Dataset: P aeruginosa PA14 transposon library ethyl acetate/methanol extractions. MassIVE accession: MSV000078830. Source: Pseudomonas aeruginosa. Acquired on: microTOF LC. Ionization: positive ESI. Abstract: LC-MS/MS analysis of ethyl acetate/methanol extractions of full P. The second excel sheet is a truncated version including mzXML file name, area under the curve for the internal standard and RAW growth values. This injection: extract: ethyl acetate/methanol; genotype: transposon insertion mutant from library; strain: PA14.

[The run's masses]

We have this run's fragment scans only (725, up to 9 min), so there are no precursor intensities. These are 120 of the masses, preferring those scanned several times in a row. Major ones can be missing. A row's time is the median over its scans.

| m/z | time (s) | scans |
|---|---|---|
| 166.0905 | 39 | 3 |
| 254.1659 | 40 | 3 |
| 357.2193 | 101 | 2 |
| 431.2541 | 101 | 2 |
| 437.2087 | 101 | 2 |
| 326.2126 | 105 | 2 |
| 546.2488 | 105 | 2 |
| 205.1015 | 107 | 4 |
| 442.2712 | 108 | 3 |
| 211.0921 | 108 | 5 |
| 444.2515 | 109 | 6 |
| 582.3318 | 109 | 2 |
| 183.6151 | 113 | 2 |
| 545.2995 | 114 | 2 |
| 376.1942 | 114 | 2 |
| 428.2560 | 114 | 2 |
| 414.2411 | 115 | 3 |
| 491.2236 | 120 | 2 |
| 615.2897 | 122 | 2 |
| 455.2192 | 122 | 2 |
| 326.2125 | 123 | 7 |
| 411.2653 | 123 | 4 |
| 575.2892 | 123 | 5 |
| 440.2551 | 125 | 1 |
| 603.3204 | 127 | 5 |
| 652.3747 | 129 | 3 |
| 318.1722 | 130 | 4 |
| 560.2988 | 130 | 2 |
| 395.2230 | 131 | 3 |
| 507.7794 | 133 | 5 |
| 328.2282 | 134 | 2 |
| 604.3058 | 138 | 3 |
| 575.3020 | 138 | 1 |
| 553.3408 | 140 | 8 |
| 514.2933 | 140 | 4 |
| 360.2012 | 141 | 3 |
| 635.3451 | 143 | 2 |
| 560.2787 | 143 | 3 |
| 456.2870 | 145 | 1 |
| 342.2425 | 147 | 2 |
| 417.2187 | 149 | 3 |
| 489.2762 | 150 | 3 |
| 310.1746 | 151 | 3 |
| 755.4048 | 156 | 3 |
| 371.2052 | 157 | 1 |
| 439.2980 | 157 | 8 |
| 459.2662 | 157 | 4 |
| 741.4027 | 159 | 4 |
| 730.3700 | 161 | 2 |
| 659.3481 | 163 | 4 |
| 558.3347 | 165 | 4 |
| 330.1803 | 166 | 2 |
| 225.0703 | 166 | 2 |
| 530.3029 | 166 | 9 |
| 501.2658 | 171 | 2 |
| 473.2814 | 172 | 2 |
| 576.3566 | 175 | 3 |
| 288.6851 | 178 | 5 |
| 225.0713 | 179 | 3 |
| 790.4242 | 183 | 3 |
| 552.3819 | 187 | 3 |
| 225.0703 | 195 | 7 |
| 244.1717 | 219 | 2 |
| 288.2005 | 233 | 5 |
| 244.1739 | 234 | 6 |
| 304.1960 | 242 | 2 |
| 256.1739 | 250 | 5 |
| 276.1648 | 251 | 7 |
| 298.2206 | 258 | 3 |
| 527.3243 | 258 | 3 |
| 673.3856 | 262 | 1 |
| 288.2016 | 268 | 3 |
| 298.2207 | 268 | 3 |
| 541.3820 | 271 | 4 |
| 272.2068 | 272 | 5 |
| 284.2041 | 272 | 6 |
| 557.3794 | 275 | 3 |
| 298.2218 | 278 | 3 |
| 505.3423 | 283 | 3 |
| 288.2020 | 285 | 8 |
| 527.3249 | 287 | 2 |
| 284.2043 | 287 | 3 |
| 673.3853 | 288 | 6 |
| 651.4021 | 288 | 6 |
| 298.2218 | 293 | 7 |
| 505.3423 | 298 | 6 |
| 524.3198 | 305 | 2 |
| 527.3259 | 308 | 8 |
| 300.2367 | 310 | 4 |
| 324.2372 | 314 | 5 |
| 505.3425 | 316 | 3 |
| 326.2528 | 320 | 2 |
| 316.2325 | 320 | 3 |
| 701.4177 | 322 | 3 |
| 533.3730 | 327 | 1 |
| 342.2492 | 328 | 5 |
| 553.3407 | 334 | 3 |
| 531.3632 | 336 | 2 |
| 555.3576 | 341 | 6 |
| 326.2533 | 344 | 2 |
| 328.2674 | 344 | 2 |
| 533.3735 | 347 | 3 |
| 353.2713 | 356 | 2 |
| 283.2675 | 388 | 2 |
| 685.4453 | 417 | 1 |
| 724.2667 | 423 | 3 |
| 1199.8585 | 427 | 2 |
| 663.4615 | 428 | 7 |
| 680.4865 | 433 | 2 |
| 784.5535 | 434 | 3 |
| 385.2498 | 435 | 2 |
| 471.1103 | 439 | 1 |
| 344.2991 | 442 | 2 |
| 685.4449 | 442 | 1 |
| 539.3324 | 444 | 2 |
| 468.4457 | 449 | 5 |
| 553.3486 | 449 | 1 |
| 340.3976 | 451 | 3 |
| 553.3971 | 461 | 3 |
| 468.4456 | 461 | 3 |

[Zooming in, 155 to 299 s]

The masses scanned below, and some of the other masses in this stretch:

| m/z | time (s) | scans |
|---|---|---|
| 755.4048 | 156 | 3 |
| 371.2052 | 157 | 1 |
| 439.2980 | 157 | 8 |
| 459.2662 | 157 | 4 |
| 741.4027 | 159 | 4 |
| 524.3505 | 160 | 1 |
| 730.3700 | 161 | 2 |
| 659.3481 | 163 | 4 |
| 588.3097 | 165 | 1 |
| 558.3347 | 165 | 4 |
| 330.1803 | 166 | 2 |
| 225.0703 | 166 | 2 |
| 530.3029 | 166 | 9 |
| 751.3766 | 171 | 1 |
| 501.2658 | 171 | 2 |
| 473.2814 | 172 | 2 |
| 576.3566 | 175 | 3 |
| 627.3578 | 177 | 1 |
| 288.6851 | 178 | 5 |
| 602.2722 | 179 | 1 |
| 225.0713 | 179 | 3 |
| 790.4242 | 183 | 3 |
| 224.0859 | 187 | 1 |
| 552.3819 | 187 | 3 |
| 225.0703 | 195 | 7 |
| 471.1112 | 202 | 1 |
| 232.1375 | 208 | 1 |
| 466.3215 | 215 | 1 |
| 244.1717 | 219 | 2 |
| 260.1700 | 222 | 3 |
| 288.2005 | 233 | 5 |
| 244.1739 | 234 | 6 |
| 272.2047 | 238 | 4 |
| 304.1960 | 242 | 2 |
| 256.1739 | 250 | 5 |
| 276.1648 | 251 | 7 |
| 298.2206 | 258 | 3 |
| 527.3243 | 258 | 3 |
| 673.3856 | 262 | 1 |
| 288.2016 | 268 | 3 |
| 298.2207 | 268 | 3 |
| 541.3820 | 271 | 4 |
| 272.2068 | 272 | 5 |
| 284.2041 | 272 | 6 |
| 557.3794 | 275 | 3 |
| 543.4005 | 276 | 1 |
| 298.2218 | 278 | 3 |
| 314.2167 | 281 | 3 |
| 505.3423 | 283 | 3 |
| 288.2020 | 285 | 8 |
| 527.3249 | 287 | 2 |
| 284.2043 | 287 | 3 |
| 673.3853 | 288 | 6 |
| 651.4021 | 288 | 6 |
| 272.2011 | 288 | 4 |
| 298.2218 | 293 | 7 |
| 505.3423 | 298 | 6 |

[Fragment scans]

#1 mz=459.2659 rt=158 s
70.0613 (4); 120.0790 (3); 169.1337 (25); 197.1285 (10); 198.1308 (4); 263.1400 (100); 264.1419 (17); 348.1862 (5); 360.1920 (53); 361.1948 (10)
Best ion formula, uncertain: C24H35N4O5+. This scan alone may not settle the call.
Structure candidates for C24H34N4O5 [M+H]+, most likely first: CC(C)C(N)C(=O)N1CCCC1C(=O)N1CCCC1C(=O)NC(Cc1ccccc1)C(=O)O (in silico) (0.08) | CC(C)C(NC(=O)C1CCCN1)C(=O)N1CCCC1C(=O)NC(Cc1ccccc1)C(=O)O (in silico) (0.03) | something else (0.89)
Annotated peaks: m/z 169.1337 C9H17N2O+ | m/z 197.1285 C10H17N2O2+ | m/z 360.1920 C19H26N3O4+ loss of C5H9NO

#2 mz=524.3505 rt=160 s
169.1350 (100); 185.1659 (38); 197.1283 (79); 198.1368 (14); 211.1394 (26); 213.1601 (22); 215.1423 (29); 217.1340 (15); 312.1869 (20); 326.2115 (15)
Best ion formula, uncertain: C26H46N5O6+. This scan alone may not settle the call.
Structure candidates for C26H45N5O6 [M+H]+, most likely first: CC(C)CC(NC(=O)C(N)C(C)C)C(=O)N1CCCC1C(=O)NC(C(=O)N1CCCC1C(=O)O)C(C)C (0.37) | something else (0.63)
Annotated peaks: m/z 169.1350 C9H17N2O+ | m/z 185.1659 C10H21N2O+ | m/z 197.1283 C10H17N2O2+ | m/z 211.1394 C6H19N4O4+ | m/z 213.1601 C11H21N2O2+ | m/z 215.1423 C15H19O+ | m/z 217.1340 C13H17N2O+ | m/z 312.1869 C10H26N5O6+

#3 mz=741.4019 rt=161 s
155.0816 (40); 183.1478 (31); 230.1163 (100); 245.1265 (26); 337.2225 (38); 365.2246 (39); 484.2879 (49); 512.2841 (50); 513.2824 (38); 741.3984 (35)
[M+H]+ of C36H52N8O9; a weak lead is CCC(C)C(NC(=O)C1CCCN1C(=O)CNC(=O)C1CCCN1C(=O)C(N)Cc1ccccc1)C(=O)N1CCCC1C(=O)NC(CC(N)=O)C(=O)O or something close to it. This scan alone may not settle the call.
Structure candidates for C36H52N8O9 [M+H]+, most likely first: CCC(C)C(NC(=O)C1CCCN1C(=O)CNC(=O)C1CCCN1C(=O)C(N)Cc1ccccc1)C(=O)N1CCCC1C(=O)NC(CC(N)=O)C(=O)O (0.28) | something else (0.72)
Annotated peaks: m/z 155.0816 C7H11N2O2+ | m/z 741.3984 precursor

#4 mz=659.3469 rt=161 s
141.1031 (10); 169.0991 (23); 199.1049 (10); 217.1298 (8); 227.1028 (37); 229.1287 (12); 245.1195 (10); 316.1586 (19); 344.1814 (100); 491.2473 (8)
Ion C32H47N6O9+, likely [M+H]+ of C32H46N6O9; structure open. Likely class: Carboxylic acids and derivatives. This scan alone may not settle the call.
Structure candidates for C32H46N6O9 [M+H]+, most likely first: CC(N)C(=O)N1CCCC1C(=O)NC(Cc1ccccc1)C(=O)N1CCCC1C(=O)NC(CCC(=O)O)C(=O)NC(C(=O)O)C(C)C (in silico) (0.20) | something else (0.80)
Annotated peaks: m/z 141.1031 C7H13N2O+ | m/z 169.0991 C8H13N2O2+ | m/z 199.1049 C4H15N4O5+ | m/z 217.1298 C8H17N4O3+ | m/z 229.1287 C9H17N4O3+

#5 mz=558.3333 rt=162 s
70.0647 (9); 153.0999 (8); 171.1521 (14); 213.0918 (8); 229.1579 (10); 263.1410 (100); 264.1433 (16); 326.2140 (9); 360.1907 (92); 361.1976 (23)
[M+H]+ of C29H43N5O6; probably CC(C)C(N)C(=O)NC(C(=O)N1CCCC1C(=O)N1CCCC1C(=O)NC(Cc1ccccc1)C(=O)O)C(C)C or a near isomer. Likely class: Polypeptides.
Annotated peaks: m/z 70.0647 C4H8N+ | m/z 213.0918 C14H13O2+ | m/z 229.1579 C16H21O+ | m/z 326.2140 C21H28NO2+ | m/z 361.1976 C21H29O5+

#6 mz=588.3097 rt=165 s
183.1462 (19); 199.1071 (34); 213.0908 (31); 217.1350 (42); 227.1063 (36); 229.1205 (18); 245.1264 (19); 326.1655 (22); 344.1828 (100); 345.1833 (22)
Ion C29H42N5O8+, likely [M+H]+ of C29H41N5O8; structure open. This scan alone may not settle the call.
Annotated peaks: m/z 199.1071 C9H15N2O3+ | m/z 213.0908 C14H13O2+ | m/z 217.1350 C13H17N2O+ | m/z 227.1063 C15H15O2+ | m/z 326.1655 C10H24N5O7+

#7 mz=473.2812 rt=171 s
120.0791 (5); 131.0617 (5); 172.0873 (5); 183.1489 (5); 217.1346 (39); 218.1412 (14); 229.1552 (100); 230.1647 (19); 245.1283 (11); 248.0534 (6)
Ion C25H37N4O5+, likely [M+H]+ of C25H36N4O5; structure open. Likely class: Polypeptides. This scan alone may not settle the call.
Structure candidates for C25H36N4O5 [M+H]+, most likely first: CCC(C)C(NC(=O)C1CCCN1C(=O)C(Cc1ccccc1)NC(=O)C1CCCN1)C(=O)O (in silico) (0.15) | CC(C)CC(NC(=O)C1CCCN1C(=O)C(Cc1ccccc1)NC(=O)C1CCCN1)C(=O)O (in silico) (0.03) | something else (0.82)
Annotated peaks: m/z 120.0791 C8H10N+ | m/z 131.0617 C8H7N2+ | m/z 172.0873 C10H10N3+ | m/z 183.1489 C10H19N2O+ | m/z 217.1346 C13H17N2O+ | m/z 229.1552 C11H21N2O3+ | m/z 230.1647 C14H20N3+ | m/z 245.1283 C14H17N2O2+ | m/z 248.0534 C12H10NO5+

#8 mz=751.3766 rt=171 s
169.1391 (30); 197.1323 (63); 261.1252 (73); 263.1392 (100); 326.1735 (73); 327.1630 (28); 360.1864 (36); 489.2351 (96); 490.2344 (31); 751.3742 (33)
Best ion formula, uncertain: C38H51N6O10+. This scan alone may not settle the call.
Structure candidates for C38H50N6O10 [M+H]+, most likely first: CC(C)C(NC(=O)C1CCCN1C(=O)C(N)Cc1ccc(O)cc1)C(=O)NC(CCC(=O)O)C(=O)N1CCCC1C(=O)NC(Cc1ccccc1)C(=O)O (0.42) | something else (0.58)
Annotated peaks: m/z 197.1323 C15H17+ | m/z 263.1392 C14H19N2O3+ | m/z 751.3742 precursor

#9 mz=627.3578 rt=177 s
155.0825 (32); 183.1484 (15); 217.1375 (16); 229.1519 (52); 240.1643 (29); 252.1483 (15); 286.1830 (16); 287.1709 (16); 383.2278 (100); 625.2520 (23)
Best ion formula, uncertain: C32H47N6O7+. This scan alone may not settle the call.
Structure candidates for C32H46N6O7 [M+H]+, most likely first: Isoleucine, L-prolyl-phenylalanyl-prolylglycyl-prolyl-, CCC(C)C(NC(=O)C1CCCN1C(=O)CNC(=O)C1CCCN1C(=O)C(Cc1ccccc1)NC(=O)C1CCCN1)C(=O)O (0.27) | something else (0.73)
Annotated peaks: m/z 155.0825 C7H11N2O2+ | m/z 183.1484 C10H19N2O+ | m/z 229.1519 C11H21N2O3+ | m/z 240.1643 C7H22N5O4+ | m/z 286.1830 C18H24NO2+ | m/z 287.1709 C12H23N4O4+

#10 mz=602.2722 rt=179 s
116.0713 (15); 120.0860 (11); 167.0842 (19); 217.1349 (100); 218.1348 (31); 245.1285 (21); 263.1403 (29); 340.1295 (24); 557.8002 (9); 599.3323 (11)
Best ion formula, uncertain: C29H40N5O7S+. This scan alone may not settle the call.
Structure candidates for C29H39N5O7S [M+H]+, most likely first: CSCCC(NC(=O)C1CCC(=O)N1)C(=O)N1CCCC1C(=O)NC(Cc1ccccc1)C(=O)N1CCCC1C(=O)O (in silico) (0.14) | something else (0.86)
Annotated peaks: m/z 116.0713 C5H10NO2+ | m/z 120.0860 C5H14NS+ | m/z 245.1285 C14H17N2O2+

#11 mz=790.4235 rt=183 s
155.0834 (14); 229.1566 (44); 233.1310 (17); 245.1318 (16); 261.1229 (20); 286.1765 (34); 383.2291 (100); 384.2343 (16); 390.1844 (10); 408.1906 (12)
Best ion formula, uncertain: C41H56N7O9+. This scan alone may not settle the call.
Structure candidates for C41H55N7O9 [M+H]+, most likely first: CCC(C)C(NC(=O)C1CCCN1C(=O)CNC(=O)C1CCCN1C(=O)C(Cc1ccccc1)NC(=O)C1CCCN1C(=O)C(N)Cc1ccc(O)cc1)C(=O)O (0.38) | something else (0.62)
Annotated peaks: m/z 155.0834 C7H11N2O2+ | m/z 245.1318 C19H17+ | m/z 261.1229 C14H17N2O3+

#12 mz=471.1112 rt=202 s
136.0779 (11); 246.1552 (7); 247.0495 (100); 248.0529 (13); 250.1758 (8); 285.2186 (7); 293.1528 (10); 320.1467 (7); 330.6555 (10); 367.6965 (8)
Composition C26H16N4NaO4+; not identified further. This scan alone may not settle the call.

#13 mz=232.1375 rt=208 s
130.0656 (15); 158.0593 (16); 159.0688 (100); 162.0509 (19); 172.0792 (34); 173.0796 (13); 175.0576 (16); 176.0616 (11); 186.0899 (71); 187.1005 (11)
Probably not a sample metabolite as such: calcium adduct ion, CaC13H22N+. This scan alone may not settle the call.

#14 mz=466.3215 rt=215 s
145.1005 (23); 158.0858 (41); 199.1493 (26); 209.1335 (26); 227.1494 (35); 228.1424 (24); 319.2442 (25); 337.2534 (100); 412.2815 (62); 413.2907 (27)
Best ion formula, uncertain: C26H44NO6+.
Annotated peaks: m/z 145.1005 C11H13+ | m/z 199.1493 C15H19+ | m/z 209.1335 C16H17+ | m/z 337.2534 C24H33O+ | m/z 413.2907 C23H41O6+ loss of C3H3N

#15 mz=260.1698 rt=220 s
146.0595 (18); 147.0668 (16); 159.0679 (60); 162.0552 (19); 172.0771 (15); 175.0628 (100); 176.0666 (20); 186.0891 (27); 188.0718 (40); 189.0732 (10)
Probably not a sample metabolite as such: calcium adduct ion, CaC15H26N+.

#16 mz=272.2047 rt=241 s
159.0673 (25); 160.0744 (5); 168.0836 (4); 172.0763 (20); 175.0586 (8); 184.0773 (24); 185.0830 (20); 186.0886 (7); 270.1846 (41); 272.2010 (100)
Best ion formula, uncertain: C18H26NO+. This scan alone may not settle the call.

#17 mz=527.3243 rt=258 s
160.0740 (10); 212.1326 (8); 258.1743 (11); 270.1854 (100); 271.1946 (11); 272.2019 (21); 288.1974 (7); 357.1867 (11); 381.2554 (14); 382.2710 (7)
[M+Na]+ of C26H48O9; a weak lead is Rha-C10-C10, CCCCCCCC(CC(=O)O)OC(=O)CC(CCCCCCC)OC1OC(C)C(O)C(O)C1O or something close to it. This scan alone may not settle the call.

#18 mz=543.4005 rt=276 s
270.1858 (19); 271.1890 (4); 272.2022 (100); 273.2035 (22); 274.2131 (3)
Best ion formula, uncertain: C36H51N2O2+.
Annotated peaks: m/z 270.1858 C18H24NO+ | m/z 272.2022 C18H26NO+

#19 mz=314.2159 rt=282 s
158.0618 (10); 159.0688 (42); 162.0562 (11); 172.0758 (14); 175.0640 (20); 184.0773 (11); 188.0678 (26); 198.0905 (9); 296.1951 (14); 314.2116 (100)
Best ion formula, uncertain: C20H28NO2+.
Structure candidates for C20H27NO2 [M+H]+, most likely first: 1-hydroxy-2-[(Z)-undec-4-enyl]quinolin-4-one, CCCCCCC=CCCCc1cc(=O)c2ccccc2n1O (0.07) | 1-methoxy-3-methyl-2-[(E)-non-2-enyl]quinolin-4-one, CCCCCCC=CCc1c(C)c(=O)c2ccccc2n1OC (0.05) | something else (0.88)
Annotated peaks: m/z 158.0618 C10H8NO+ | m/z 162.0562 C9H8NO2+ | m/z 172.0758 C11H10NO+ | m/z 184.0773 C12H10NO+ | m/z 198.0905 C13H12NO+ | m/z 314.2116 precursor

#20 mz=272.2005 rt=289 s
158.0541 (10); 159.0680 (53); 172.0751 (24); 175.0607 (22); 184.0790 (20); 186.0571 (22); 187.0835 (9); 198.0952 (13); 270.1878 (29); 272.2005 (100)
Ion C18H26NO+, likely [M+H]+ of C18H25NO; structure open.

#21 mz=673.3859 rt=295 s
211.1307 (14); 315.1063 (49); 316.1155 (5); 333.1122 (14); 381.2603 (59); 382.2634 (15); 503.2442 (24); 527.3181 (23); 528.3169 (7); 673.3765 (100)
[M+Na]+ of C32H58O13; a weak lead is Rha-Rha-C10-C10, CCCCCCCC(CC(=O)O)OC(=O)CC(CCCCCCC)OC1OC(C)C(O)C(O)C1OC1OC(C)C(O)C(O)C1O or something close to it. Likely class: Fatty Acyls.
Annotated peaks: m/z 527.3181 C26H48NaO9+ | m/z 673.3765 precursor

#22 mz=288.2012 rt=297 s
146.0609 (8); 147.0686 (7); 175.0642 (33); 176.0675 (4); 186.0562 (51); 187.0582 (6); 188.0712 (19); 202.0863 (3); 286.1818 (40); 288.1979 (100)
Probably not a sample metabolite as such: calcium adduct ion, CaC17H30N+.

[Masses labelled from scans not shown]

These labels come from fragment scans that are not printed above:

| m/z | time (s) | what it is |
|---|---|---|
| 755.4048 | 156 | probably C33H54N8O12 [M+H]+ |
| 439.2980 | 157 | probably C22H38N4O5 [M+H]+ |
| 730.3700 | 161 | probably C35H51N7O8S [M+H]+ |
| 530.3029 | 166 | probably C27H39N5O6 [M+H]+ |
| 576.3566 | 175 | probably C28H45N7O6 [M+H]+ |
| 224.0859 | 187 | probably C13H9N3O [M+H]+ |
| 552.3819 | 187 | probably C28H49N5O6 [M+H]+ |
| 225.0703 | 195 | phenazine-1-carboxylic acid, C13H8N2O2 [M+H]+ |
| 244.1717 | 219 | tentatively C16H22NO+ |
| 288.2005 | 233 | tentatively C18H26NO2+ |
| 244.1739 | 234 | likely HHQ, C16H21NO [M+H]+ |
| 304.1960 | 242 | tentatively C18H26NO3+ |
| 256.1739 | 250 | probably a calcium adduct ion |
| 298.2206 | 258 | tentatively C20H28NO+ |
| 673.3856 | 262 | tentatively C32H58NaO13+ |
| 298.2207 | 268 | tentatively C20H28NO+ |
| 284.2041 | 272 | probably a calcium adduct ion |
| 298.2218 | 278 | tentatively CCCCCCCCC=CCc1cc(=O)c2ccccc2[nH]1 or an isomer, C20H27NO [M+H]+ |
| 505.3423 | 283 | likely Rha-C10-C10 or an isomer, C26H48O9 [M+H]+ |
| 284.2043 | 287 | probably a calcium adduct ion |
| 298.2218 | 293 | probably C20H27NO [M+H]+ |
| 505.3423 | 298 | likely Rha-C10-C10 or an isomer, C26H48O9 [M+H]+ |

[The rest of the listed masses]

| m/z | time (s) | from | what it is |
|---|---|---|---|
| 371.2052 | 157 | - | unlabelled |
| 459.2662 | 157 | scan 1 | tentatively C24H35N4O5+ |
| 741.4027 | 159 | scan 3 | tentatively CCC(C)C(NC(=O)C1CCCN1C(=O)CNC(=O)C1CCCN1C(=O)C(N)Cc1ccccc1)C(=O)N1CCCC1C(=O)NC(CC(N)=O)C(=O)O or an isomer, C36H52N8O9 [M+H]+ |
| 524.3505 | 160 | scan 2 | tentatively C26H46N5O6+ |
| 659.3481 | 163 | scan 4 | probably C32H46N6O9 [M+H]+ |
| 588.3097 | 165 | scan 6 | probably C29H41N5O8 [M+H]+ |
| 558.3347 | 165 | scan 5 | likely CC(C)C(N)C(=O)NC(C(=O)N1CCCC1C(=O)N1CCCC1C(=O)NC(Cc1ccccc1)C(=O)O)C(C)C or an isomer, C29H43N5O6 [M+H]+ |
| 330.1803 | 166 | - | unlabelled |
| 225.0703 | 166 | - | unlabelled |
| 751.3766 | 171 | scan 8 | tentatively C38H51N6O10+ |
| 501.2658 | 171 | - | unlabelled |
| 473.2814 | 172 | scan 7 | probably C25H36N4O5 [M+H]+ |
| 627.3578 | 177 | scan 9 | tentatively C32H47N6O7+ |
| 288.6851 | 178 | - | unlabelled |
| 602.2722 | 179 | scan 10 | tentatively C29H40N5O7S+ |
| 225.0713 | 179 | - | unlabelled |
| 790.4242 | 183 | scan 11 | tentatively C41H56N7O9+ |
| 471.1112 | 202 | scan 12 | probably C26H16N4NaO4+ |
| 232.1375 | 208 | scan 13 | probably a calcium adduct ion |
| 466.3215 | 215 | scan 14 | tentatively C26H44NO6+ |
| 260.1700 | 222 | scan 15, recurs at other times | probably a calcium adduct ion (perhaps background, or a peak's tail) |
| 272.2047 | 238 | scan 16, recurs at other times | tentatively C18H26NO+ (perhaps background, or a peak's tail) |
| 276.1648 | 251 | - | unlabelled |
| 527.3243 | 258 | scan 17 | tentatively Rha-C10-C10 or an isomer, C26H48O9 [M+Na]+ |
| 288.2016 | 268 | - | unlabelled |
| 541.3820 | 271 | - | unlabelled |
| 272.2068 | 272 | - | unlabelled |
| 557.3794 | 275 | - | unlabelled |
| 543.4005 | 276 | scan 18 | tentatively C36H51N2O2+ |
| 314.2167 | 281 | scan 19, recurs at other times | tentatively C20H28NO2+ (perhaps background, or a peak's tail) |
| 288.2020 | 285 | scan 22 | probably a calcium adduct ion |
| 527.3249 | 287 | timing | probably [M+Na]+ of the molecule that gives 505.3423 (likely Rha-C10-C10 or an isomer) |
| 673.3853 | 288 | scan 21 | tentatively Rha-Rha-C10-C10 or an isomer, C32H58O13 [M+Na]+ |
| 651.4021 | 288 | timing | probably [M+H]+ of the molecule that gives 673.3853 (tentatively Rha-Rha-C10-C10 or an isomer) |
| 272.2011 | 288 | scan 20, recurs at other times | probably C18H25NO [M+H]+ (perhaps background, or a peak's tail) |

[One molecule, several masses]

- At 283 s, 2 masses probably come from one molecule, likely Rha-C10-C10 or an isomer (C26H48O9): 505.3423 [M+H]+ and 527.3249 [M+Na]+.
- At 288 s, 2 masses probably come from one molecule, tentatively Rha-Rha-C10-C10 or an isomer (C32H58O13): 673.3853 [M+Na]+ and 651.4021 [M+H]+.